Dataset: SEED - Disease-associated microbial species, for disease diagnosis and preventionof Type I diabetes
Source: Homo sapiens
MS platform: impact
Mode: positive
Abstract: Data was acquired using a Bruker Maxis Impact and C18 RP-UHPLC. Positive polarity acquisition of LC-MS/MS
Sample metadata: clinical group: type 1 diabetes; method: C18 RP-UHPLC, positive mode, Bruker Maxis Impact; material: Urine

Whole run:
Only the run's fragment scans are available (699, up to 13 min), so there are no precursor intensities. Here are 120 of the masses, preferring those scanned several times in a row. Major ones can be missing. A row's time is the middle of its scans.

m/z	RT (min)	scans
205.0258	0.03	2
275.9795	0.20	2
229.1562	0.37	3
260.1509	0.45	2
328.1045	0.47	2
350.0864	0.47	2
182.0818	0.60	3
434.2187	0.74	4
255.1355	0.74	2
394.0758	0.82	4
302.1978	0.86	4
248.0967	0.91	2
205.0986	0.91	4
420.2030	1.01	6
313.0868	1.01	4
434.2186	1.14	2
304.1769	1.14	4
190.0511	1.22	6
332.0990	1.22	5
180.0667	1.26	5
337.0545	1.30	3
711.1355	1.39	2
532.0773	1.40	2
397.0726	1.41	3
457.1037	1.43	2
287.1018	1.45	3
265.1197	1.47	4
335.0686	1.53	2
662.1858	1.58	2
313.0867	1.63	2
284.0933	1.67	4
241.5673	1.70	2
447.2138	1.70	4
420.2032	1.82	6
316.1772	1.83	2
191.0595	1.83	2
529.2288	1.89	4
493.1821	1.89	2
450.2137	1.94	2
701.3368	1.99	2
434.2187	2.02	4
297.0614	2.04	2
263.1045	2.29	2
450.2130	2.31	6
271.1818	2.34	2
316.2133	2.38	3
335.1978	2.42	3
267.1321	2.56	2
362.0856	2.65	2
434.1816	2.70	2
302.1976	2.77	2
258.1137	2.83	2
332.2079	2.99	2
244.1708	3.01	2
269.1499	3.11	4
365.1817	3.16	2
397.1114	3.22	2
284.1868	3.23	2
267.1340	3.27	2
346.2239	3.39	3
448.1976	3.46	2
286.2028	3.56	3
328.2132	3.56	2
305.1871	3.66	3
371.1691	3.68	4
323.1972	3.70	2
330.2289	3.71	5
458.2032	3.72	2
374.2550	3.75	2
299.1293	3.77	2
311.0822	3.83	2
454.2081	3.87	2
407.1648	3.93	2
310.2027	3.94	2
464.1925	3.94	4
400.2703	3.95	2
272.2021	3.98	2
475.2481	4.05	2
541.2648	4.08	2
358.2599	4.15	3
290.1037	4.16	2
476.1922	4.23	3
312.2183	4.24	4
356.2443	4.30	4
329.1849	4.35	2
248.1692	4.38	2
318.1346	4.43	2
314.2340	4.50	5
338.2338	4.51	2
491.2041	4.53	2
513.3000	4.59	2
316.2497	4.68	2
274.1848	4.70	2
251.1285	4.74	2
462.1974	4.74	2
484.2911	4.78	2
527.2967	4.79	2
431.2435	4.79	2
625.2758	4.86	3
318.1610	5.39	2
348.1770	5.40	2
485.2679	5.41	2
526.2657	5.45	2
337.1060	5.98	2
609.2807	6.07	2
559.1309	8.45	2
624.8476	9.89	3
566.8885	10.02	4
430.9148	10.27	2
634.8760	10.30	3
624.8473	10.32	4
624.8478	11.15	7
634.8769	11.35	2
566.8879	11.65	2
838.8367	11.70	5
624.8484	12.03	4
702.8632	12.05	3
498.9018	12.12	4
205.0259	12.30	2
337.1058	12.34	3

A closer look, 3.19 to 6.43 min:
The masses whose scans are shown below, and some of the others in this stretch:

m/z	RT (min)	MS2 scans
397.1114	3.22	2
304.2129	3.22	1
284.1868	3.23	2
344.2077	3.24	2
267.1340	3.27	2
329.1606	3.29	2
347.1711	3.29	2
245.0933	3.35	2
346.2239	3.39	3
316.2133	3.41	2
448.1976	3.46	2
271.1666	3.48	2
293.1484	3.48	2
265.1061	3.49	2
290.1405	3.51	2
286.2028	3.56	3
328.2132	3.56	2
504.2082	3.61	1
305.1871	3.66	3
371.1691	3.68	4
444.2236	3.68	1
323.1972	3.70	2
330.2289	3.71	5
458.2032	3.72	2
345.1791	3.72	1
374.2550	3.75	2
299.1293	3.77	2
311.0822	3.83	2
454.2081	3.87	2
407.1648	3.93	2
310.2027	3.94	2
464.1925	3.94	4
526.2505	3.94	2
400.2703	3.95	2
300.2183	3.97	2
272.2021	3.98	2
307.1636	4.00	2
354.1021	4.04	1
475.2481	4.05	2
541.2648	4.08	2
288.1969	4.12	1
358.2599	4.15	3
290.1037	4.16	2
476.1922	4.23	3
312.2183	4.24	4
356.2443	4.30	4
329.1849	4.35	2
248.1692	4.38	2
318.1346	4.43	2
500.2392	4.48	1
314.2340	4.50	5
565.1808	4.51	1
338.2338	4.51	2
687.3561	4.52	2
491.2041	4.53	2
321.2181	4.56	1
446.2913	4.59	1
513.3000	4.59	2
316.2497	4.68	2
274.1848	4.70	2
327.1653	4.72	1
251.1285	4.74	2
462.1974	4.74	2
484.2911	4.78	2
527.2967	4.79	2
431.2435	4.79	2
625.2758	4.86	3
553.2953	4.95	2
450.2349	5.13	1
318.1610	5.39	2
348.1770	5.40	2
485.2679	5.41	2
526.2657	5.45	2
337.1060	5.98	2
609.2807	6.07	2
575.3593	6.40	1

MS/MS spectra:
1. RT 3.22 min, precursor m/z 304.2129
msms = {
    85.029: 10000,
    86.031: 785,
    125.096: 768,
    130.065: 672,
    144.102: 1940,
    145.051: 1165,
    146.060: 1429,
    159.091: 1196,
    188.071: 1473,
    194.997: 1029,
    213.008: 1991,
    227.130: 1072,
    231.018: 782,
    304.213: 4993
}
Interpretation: acylcarnitine; CAR 8:0;O; C15H29NO5; [M+H]+.
Peak formulas, by exact mass:
  85.029: C4H5O2+
  125.096: C8H13O+
  130.065: C9H8N+
  144.102: C7H14NO2+
  145.051: C6H9O4+
  146.060: C9H8NO+
  227.130: C12H19O4+
  304.213: C15H30NO5+ (precursor)

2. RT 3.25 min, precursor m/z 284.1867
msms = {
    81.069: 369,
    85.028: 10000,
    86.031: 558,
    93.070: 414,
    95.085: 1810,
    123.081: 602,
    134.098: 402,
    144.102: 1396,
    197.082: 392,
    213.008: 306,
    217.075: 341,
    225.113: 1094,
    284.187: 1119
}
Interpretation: [M+H]+ of CAR 8:2, C15H25NO4 (rule-based lipid annotation).
Peak formulas, by exact mass:
  85.028: C4H5O2+
  93.070: C7H9+
  95.085: C7H11+
  123.081: C8H11O+
  144.102: C7H14NO2+
  225.113: C12H17O4+ loss of C3H9N
  284.187: C15H26NO4+ (precursor)

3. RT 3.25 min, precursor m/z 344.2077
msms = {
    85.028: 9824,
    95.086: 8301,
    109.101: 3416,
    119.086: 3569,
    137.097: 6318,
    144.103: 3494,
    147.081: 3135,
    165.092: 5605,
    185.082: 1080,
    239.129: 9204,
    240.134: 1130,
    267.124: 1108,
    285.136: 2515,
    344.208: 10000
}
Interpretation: CAR 10:2;O2, C17H29NO6, [M+H]+; acylcarnitine by its class-specific fragments.
Peak formulas, by exact mass:
  85.028: C4H5O2+
  95.086: C7H11+
  109.101: C8H13+
  119.086: C9H11+
  137.097: C9H13O+
  144.103: C7H14NO2+
  147.081: C10H11O+
  165.092: C10H13O2+
  185.082: C9H13O4+
  239.129: C13H19O4+
  267.124: C14H19O5+
  285.136: C14H21O6+ loss of C3H9N
  344.208: C17H30NO6+ (precursor)

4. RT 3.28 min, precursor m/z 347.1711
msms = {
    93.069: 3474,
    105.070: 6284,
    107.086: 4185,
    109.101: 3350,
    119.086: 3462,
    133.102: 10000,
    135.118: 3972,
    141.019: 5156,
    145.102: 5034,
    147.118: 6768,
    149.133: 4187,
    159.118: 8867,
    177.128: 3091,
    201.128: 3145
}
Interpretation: Ion formula C16H27O8+; adduct and structure open.
Peak formulas, by exact mass:
  105.070: C8H9+
  107.086: C8H11+
  109.101: C8H13+
  119.086: C9H11+
  133.102: C10H13+
  135.118: C10H15+
  141.019: C6H5O4+
  145.102: C11H13+
  147.118: C11H15+
  149.133: C11H17+
  159.118: C12H15+
  177.128: C12H17O+
  201.128: C14H17O+

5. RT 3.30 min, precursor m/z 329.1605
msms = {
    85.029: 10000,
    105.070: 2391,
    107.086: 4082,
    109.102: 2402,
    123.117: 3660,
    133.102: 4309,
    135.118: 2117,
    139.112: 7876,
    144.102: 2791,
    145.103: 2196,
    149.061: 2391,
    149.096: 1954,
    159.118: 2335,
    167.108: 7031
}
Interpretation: Tentative composition C16H25O7+.
Peak formulas, by exact mass:
  85.029: C4H5O2+
  105.070: C8H9+
  107.086: C8H11+
  109.102: C8H13+
  123.117: C9H15+
  133.102: C10H13+
  135.118: C10H15+
  139.112: C9H15O+
  149.061: C9H9O2+
  149.096: C10H13O+
  159.118: C12H15+
  167.108: C10H15O2+

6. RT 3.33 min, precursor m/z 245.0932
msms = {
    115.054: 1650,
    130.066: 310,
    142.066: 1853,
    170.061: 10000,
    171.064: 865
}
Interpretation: Ion C13H13N2O3+, likely [M+H]+ of C13H12N2O3; structure open. Likely class: Carboxylic acids and derivatives.
Peak formulas, by exact mass:
  115.054: C9H7+
  142.066: C10H8N+
  170.061: C11H8NO+ loss of C2H5NO2

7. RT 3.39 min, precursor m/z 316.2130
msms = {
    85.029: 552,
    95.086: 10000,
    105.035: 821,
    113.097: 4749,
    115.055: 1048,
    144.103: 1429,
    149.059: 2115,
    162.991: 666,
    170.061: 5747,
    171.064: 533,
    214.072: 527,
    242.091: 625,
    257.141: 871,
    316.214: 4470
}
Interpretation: Ion formula C16H30NO5+; adduct and structure open.
Peak formulas, by exact mass:
  85.029: C4H5O2+
  95.086: C7H11+
  105.035: C7H5O+
  113.097: C7H13O+
  115.055: C9H7+
  144.103: C7H14NO2+
  149.059: C9H9O2+
  257.141: C13H21O5+ loss of C3H9N
  316.214: C16H30NO5+ (precursor)

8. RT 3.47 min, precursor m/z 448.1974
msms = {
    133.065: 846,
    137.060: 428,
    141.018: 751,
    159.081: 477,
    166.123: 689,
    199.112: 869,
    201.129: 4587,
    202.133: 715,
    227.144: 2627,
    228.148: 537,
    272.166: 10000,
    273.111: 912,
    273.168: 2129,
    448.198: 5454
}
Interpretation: Ion C23H30NO8+, likely [M+H]+ of C23H29NO8; structure open.
Peak formulas, by exact mass:
  133.065: C9H9O+
  137.060: C8H9O2+
  141.018: C6H5O4+
  159.081: C11H11O+
  166.123: C10H16NO+
  199.112: C14H15O+
  201.129: C14H17O+
  227.144: C16H19O+
  272.166: C17H22NO2+
  448.198: C23H30NO8+ (precursor)

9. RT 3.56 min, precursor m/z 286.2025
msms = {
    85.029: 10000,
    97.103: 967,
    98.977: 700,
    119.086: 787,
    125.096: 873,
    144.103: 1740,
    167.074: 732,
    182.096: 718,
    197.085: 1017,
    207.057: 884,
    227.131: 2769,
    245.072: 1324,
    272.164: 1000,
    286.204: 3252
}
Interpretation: Lipid: CAR 8:1 (C15H27NO4, [M+H]+). The chain is known only by its carbons and double bonds.
Peak formulas, by exact mass:
  85.029: C4H5O2+
  119.086: C9H11+
  144.103: C7H14NO2+
  286.204: C15H28NO4+ (precursor)

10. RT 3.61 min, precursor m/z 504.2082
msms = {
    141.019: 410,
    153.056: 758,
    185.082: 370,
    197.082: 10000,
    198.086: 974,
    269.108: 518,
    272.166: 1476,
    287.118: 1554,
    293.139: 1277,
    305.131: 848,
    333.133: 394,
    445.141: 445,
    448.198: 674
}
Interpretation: Ion C22H34NO12+, likely [M+NH4]+ of C22H30O12; structure open.
Peak formulas, by exact mass:
  141.019: C6H5O4+
  153.056: C8H9O3+
  197.082: C10H13O4+
  272.166: C17H22NO2+
  293.139: C16H21O5+

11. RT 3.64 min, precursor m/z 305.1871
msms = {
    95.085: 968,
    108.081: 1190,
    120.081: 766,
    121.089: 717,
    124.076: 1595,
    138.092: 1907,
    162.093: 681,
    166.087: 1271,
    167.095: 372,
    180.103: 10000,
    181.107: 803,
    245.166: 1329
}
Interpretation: Ion formula C17H25N2O3+; adduct and structure open.
Peak formulas, by exact mass:
  95.085: C7H11+
  108.081: C7H10N+
  120.081: C8H10N+
  124.076: C7H10NO+
  138.092: C8H12NO+
  162.093: C10H12NO+
  166.087: C9H12NO2+
  180.103: C10H14NO2+
  245.166: C15H21N2O+ loss of C2H4O2

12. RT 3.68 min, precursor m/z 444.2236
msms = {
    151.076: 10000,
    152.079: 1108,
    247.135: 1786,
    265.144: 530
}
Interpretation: Ion C21H34NO9+, likely [M+NH4]+ of C21H30O9; structure open.
Chance of each structure for C21H30O9 [M+NH4]+:
  gamma-CEHC Glc, Cc1c(OC2OC(CO)C(O)C(O)C2O)cc2c(c1C)OC(C)(CCC(=O)O)CC2, p=37%
  not listed, p=63%
Peak formulas, by exact mass:
  151.076: C9H11O2+
  247.135: C15H19O3+
  265.144: C15H21O4+

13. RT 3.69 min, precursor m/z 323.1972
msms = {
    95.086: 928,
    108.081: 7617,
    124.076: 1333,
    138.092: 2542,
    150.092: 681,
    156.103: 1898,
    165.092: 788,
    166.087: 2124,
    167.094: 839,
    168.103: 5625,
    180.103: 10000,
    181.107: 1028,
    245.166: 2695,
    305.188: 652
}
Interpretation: Tentative composition C17H27N2O4+.
Peak formulas, by exact mass:
  95.086: C7H11+
  108.081: C7H10N+
  124.076: C7H10NO+
  138.092: C8H12NO+
  150.092: C9H12NO+
  156.103: C8H14NO2+
  165.092: C10H13O2+
  166.087: C9H12NO2+
  168.103: C9H14NO2+
  180.103: C10H14NO2+
  245.166: C15H21N2O+ loss of C2H6O3
  305.188: C17H25N2O3+ loss of H2O

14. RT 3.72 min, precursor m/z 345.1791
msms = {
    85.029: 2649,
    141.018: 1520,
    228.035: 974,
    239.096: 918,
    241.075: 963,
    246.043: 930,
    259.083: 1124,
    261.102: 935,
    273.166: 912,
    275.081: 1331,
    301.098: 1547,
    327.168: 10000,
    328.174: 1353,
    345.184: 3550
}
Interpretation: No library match. Tentative formulas, best first: C14H25N4O6+, score 0.11. Losses from the precursor: H2O to 327.168. Fragments with one fitting formula: 85.029 C4H5O2+.

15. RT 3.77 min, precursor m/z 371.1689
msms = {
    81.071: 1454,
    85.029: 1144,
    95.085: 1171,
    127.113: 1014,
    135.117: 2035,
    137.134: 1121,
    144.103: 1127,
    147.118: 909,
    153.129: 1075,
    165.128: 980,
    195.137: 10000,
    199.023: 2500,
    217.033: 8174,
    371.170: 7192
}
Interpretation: Ion C16H28NaO8+, likely [M+Na]+ of C16H28O8; structure open.
Peak formulas, by exact mass:
  81.071: C6H9+
  85.029: C4H5O2+
  95.085: C7H11+
  127.113: C8H15O+
  135.117: C10H15+
  137.134: C10H17+
  147.118: C11H15+
  165.128: C11H17O+
  195.137: C10H20NaO2+
  199.023: C6H8NaO6+
  217.033: C6H10NaO7+
  371.170: C16H28NaO8+ (precursor)

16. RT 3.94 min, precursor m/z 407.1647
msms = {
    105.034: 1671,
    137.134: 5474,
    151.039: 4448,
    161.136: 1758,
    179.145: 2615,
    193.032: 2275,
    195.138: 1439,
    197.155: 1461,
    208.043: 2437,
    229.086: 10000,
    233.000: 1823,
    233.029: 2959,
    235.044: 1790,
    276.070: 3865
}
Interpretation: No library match. Formula: undetermined. Fragments with one fitting formula: 137.134 C10H17+.

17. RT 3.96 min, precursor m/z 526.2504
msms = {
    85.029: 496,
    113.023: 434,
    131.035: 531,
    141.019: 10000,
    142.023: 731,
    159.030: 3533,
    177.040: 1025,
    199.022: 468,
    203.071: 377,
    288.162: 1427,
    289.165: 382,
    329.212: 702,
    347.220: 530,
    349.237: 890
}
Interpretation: Ion C22H40NO13+, likely [M+NH4]+ of C22H36O13; structure open.
Peak formulas, by exact mass:
  85.029: C4H5O2+
  131.035: C5H7O4+
  141.019: C6H5O4+
  159.030: C6H7O5+
  177.040: C6H9O6+
  288.162: C17H22NO3+
  329.212: C21H29O3+
  349.237: C21H33O4+

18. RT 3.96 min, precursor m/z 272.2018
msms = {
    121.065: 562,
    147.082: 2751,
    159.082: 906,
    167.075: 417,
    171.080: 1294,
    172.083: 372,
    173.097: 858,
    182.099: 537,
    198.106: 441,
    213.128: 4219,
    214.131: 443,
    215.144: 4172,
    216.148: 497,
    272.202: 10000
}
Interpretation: Ion formula C18H26NO+; adduct and structure open. Likely class: Morphinans.
Peak formulas, by exact mass:
  121.065: C8H9O+
  147.082: C10H11O+
  159.082: C11H11O+
  171.080: C12H11O+
  173.097: C12H13O+ loss of C6H13N
  198.106: C14H14O+•
  213.128: C15H17O+ loss of C3H9N
  215.144: C15H19O+ loss of C3H7N
  272.202: C18H26NO+ (precursor)

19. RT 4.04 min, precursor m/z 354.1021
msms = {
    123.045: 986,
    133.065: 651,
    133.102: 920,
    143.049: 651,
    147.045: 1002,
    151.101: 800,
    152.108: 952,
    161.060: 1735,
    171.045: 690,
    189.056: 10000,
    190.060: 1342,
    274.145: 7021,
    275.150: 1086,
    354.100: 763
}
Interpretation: Ion C16H20NO6S+, likely [M+H]+ of C16H19NO6S; structure open.
Chance of each structure for C16H19NO6S [M+H]+:
  O=C(C=CC=Cc1ccc(O)c(OS(=O)(=O)O)c1)N1CCCCC1 (in silico), p=8%
  O=C(C=CC=Cc1ccc(OS(=O)(=O)O)c(O)c1)N1CCCCC1 (in silico), p=7%
  not listed, p=85%
Peak formulas, by exact mass:
  123.045: C7H7O2+
  133.065: C9H9O+
  133.102: C10H13+
  143.049: C10H7O+
  147.045: C9H7O2+
  152.108: C9H14NO+
  161.060: C10H9O2+
  171.045: C11H7O2+
  189.056: C11H9O3+
  274.145: C16H20NO3+ loss of SO3
  354.100: C16H20NO6S+ (precursor)

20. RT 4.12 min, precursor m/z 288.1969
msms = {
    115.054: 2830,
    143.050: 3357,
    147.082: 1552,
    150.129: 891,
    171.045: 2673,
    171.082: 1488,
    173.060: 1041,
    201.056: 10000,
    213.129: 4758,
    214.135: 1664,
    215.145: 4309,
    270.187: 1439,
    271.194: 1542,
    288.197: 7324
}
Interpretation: Tentative composition C18H26NO2+.
Peak formulas, by exact mass:
  115.054: C9H7+
  143.050: C10H7O+
  147.082: C10H11O+
  150.129: C10H16N+
  171.082: C12H11O+
  173.060: C11H9O2+
  213.129: C15H17O+ loss of C3H9NO
  215.145: C15H19O+ loss of C3H7NO
  270.187: C18H24NO+ loss of H2O
  271.194: C18H25NO+•
  288.197: C18H26NO2+ (precursor)

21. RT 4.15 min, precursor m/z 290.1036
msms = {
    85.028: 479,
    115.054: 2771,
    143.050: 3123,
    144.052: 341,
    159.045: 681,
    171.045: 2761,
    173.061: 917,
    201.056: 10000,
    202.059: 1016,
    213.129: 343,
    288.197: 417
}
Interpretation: Ion formula C15H16NO5+; adduct and structure open. Likely class: Carboxylic acids and derivatives.
Peak formulas, by exact mass:
  85.028: C4H5O2+
  115.054: C9H7+
  143.050: C10H7O+
  159.045: C10H7O2+
  171.045: C11H7O2+
  173.061: C11H9O2+
  201.056: C12H9O3+ loss of C3H7NO2

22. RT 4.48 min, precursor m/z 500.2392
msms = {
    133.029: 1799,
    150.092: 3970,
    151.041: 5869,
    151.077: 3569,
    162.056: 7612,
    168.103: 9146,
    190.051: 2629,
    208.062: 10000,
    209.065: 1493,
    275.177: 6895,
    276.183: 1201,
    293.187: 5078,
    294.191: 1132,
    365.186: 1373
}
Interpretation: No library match. Formula: undetermined.

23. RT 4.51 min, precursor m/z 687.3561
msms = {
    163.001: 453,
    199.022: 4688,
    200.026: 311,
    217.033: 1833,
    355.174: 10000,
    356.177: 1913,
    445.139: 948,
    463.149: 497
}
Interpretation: Tentative composition C32H56NaO14+. Likely class: Organooxygen compounds.
Peak formulas, by exact mass:
  163.001: C6H4NaO4+
  199.022: C6H8NaO6+
  217.033: C6H10NaO7+
  355.174: C16H28NaO7+
  463.149: C19H27O13+

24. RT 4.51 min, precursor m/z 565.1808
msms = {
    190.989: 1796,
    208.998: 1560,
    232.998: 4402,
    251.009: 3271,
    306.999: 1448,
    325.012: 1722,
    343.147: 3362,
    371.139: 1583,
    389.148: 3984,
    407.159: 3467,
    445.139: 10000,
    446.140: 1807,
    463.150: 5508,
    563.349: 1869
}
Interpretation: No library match. Formula: undetermined. Losses from the precursor: C6H8O6 to 389.148.

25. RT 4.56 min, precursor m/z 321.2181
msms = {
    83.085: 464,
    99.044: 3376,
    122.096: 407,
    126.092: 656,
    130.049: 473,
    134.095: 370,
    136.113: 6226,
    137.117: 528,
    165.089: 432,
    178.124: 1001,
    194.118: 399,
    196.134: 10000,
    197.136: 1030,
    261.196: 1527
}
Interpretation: Tentative composition C18H29N2O3+.
Peak formulas, by exact mass:
  99.044: C5H7O2+
  122.096: C8H12N+
  126.092: C7H12NO+
  136.113: C9H14N+
  178.124: C11H16NO+
  196.134: C11H18NO2+
  261.196: C16H25N2O+ loss of C2H4O2

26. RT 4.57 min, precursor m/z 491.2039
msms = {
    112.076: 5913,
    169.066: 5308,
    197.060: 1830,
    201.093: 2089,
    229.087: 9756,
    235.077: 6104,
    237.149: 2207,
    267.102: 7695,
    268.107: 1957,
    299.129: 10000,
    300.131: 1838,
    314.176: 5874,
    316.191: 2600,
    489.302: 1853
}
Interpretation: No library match. Tentative formulas, best first: C24H31N2O9+, score 0.14.

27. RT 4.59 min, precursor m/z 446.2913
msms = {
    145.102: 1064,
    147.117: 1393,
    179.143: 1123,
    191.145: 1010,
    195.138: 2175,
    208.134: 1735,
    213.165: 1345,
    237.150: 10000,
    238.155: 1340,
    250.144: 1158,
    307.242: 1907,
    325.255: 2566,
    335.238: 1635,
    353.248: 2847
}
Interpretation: Tentative composition C26H40NO5+.
Peak formulas, by exact mass:
  145.102: C11H13+
  147.117: C11H15+
  179.143: C12H19O+
  195.138: C12H19O2+
  208.134: C12H18NO2+
  213.165: C16H21+
  237.150: C14H21O3+
  250.144: C14H20NO3+
  307.242: C23H31+
  325.255: C23H33O+
  335.238: C24H31O+
  353.248: C24H33O2+ loss of C2H7NO3

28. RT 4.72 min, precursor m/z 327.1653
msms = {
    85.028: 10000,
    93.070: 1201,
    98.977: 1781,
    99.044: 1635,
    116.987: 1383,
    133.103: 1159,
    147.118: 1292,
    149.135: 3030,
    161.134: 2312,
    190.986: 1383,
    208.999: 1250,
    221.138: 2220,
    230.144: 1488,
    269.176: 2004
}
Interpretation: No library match. Formula: undetermined. Fragments with one fitting formula: 161.134 C12H17+, 147.118 C11H15+, 133.103 C10H13+, 93.070 C7H9+, 85.028 C4H5O2+.

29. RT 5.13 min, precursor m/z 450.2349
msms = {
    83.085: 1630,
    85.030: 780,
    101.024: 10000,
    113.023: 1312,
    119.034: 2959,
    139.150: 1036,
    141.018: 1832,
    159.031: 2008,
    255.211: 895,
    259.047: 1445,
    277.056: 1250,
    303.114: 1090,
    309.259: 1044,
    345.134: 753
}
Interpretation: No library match. Formula: undetermined. Fragments with one fitting formula: 139.150 C10H19+, 113.023 C5H5O3+, 101.024 C4H5O3+, 85.030 C4H5O2+, 83.085 C6H11+.

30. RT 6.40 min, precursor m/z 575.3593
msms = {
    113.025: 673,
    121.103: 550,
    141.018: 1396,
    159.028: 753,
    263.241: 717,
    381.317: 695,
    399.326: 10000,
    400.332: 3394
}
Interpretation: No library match. Formula: undetermined. Losses from the precursor: C6H8O6 to 399.326. Fragments with one fitting formula: 113.025 C5H5O3+.

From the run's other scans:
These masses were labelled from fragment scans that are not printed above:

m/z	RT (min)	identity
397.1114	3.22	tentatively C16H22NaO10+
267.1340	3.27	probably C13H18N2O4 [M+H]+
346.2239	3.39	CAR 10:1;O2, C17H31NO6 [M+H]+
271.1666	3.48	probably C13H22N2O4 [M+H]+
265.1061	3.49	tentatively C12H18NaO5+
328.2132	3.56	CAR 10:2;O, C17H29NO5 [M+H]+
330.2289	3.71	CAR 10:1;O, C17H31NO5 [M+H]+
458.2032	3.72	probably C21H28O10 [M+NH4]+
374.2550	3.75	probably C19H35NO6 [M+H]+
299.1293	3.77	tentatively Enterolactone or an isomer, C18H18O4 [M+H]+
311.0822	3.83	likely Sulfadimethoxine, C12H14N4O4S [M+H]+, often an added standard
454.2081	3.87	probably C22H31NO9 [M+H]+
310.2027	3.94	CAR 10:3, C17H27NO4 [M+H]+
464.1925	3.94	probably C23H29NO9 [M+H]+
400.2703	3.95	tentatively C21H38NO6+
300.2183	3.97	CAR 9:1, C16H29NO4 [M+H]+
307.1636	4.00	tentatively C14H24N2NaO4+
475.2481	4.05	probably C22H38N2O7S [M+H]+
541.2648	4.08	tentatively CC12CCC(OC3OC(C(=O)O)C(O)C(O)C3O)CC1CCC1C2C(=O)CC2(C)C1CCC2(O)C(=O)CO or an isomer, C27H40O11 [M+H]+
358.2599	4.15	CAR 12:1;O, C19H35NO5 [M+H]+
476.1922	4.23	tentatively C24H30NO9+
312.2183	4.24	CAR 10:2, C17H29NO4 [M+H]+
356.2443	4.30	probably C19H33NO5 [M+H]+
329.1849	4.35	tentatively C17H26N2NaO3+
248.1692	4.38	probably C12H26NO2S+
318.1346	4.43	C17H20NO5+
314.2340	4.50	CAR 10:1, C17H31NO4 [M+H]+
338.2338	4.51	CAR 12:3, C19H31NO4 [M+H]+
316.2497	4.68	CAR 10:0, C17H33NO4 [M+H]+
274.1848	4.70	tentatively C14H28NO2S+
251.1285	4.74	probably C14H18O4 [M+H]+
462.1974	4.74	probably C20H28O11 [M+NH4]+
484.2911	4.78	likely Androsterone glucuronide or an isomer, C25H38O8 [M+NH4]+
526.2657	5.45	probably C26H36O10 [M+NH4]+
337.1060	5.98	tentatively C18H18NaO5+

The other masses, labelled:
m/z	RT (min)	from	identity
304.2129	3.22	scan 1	CAR 8:0;O, C15H29NO5 [M+H]+
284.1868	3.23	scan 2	CAR 8:2, C15H25NO4 [M+H]+
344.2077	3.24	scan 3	CAR 10:2;O2, C17H29NO6 [M+H]+
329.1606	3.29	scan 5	tentatively C16H25O7+
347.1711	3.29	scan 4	C16H27O8+
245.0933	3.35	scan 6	probably C13H12N2O3 [M+H]+
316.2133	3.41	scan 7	C16H30NO5+
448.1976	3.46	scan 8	probably C23H29NO8 [M+H]+
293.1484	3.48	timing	probably [M+Na]+ of the molecule that gives 271.1666 (C13H22N2O4)
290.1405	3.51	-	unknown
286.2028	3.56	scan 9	CAR 8:1, C15H27NO4 [M+H]+
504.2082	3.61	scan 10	probably C22H30O12 [M+NH4]+
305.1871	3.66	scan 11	C17H25N2O3+
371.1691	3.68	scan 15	probably C16H28O8 [M+Na]+
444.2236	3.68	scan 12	probably C21H30O9 [M+NH4]+
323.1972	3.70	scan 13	tentatively C17H27N2O4+
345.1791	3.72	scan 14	unknown
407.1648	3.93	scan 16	unknown
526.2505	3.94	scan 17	probably C22H36O13 [M+NH4]+
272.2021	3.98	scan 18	C18H26NO+
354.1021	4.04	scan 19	probably C16H19NO6S [M+H]+
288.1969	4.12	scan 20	tentatively C18H26NO2+
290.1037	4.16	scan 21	C15H16NO5+
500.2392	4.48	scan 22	unknown
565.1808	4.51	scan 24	unknown
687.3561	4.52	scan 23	tentatively C32H56NaO14+
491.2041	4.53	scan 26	unknown
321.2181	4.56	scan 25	tentatively C18H29N2O3+
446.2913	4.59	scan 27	tentatively C26H40NO5+
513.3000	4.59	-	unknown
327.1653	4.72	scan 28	unknown
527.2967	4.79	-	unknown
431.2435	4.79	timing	probably [M+H-2H2O]+ of the molecule that gives 484.2911 (likely Androsterone glucuronide or an isomer)
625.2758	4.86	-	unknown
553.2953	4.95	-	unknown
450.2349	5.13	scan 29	unknown
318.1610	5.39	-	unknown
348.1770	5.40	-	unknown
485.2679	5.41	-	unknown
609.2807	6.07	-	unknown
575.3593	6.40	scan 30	unknown

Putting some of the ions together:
- At 3.48 min, 2 masses probably come from one molecule, C13H22N2O4: 271.1666 [M+H]+ and 293.1484 [M+Na]+.
- At 4.78 min, 2 masses probably come from one molecule, likely Androsterone glucuronide or an isomer (C25H38O8): 484.2911 [M+NH4]+ and 431.2435 [M+H-2H2O]+.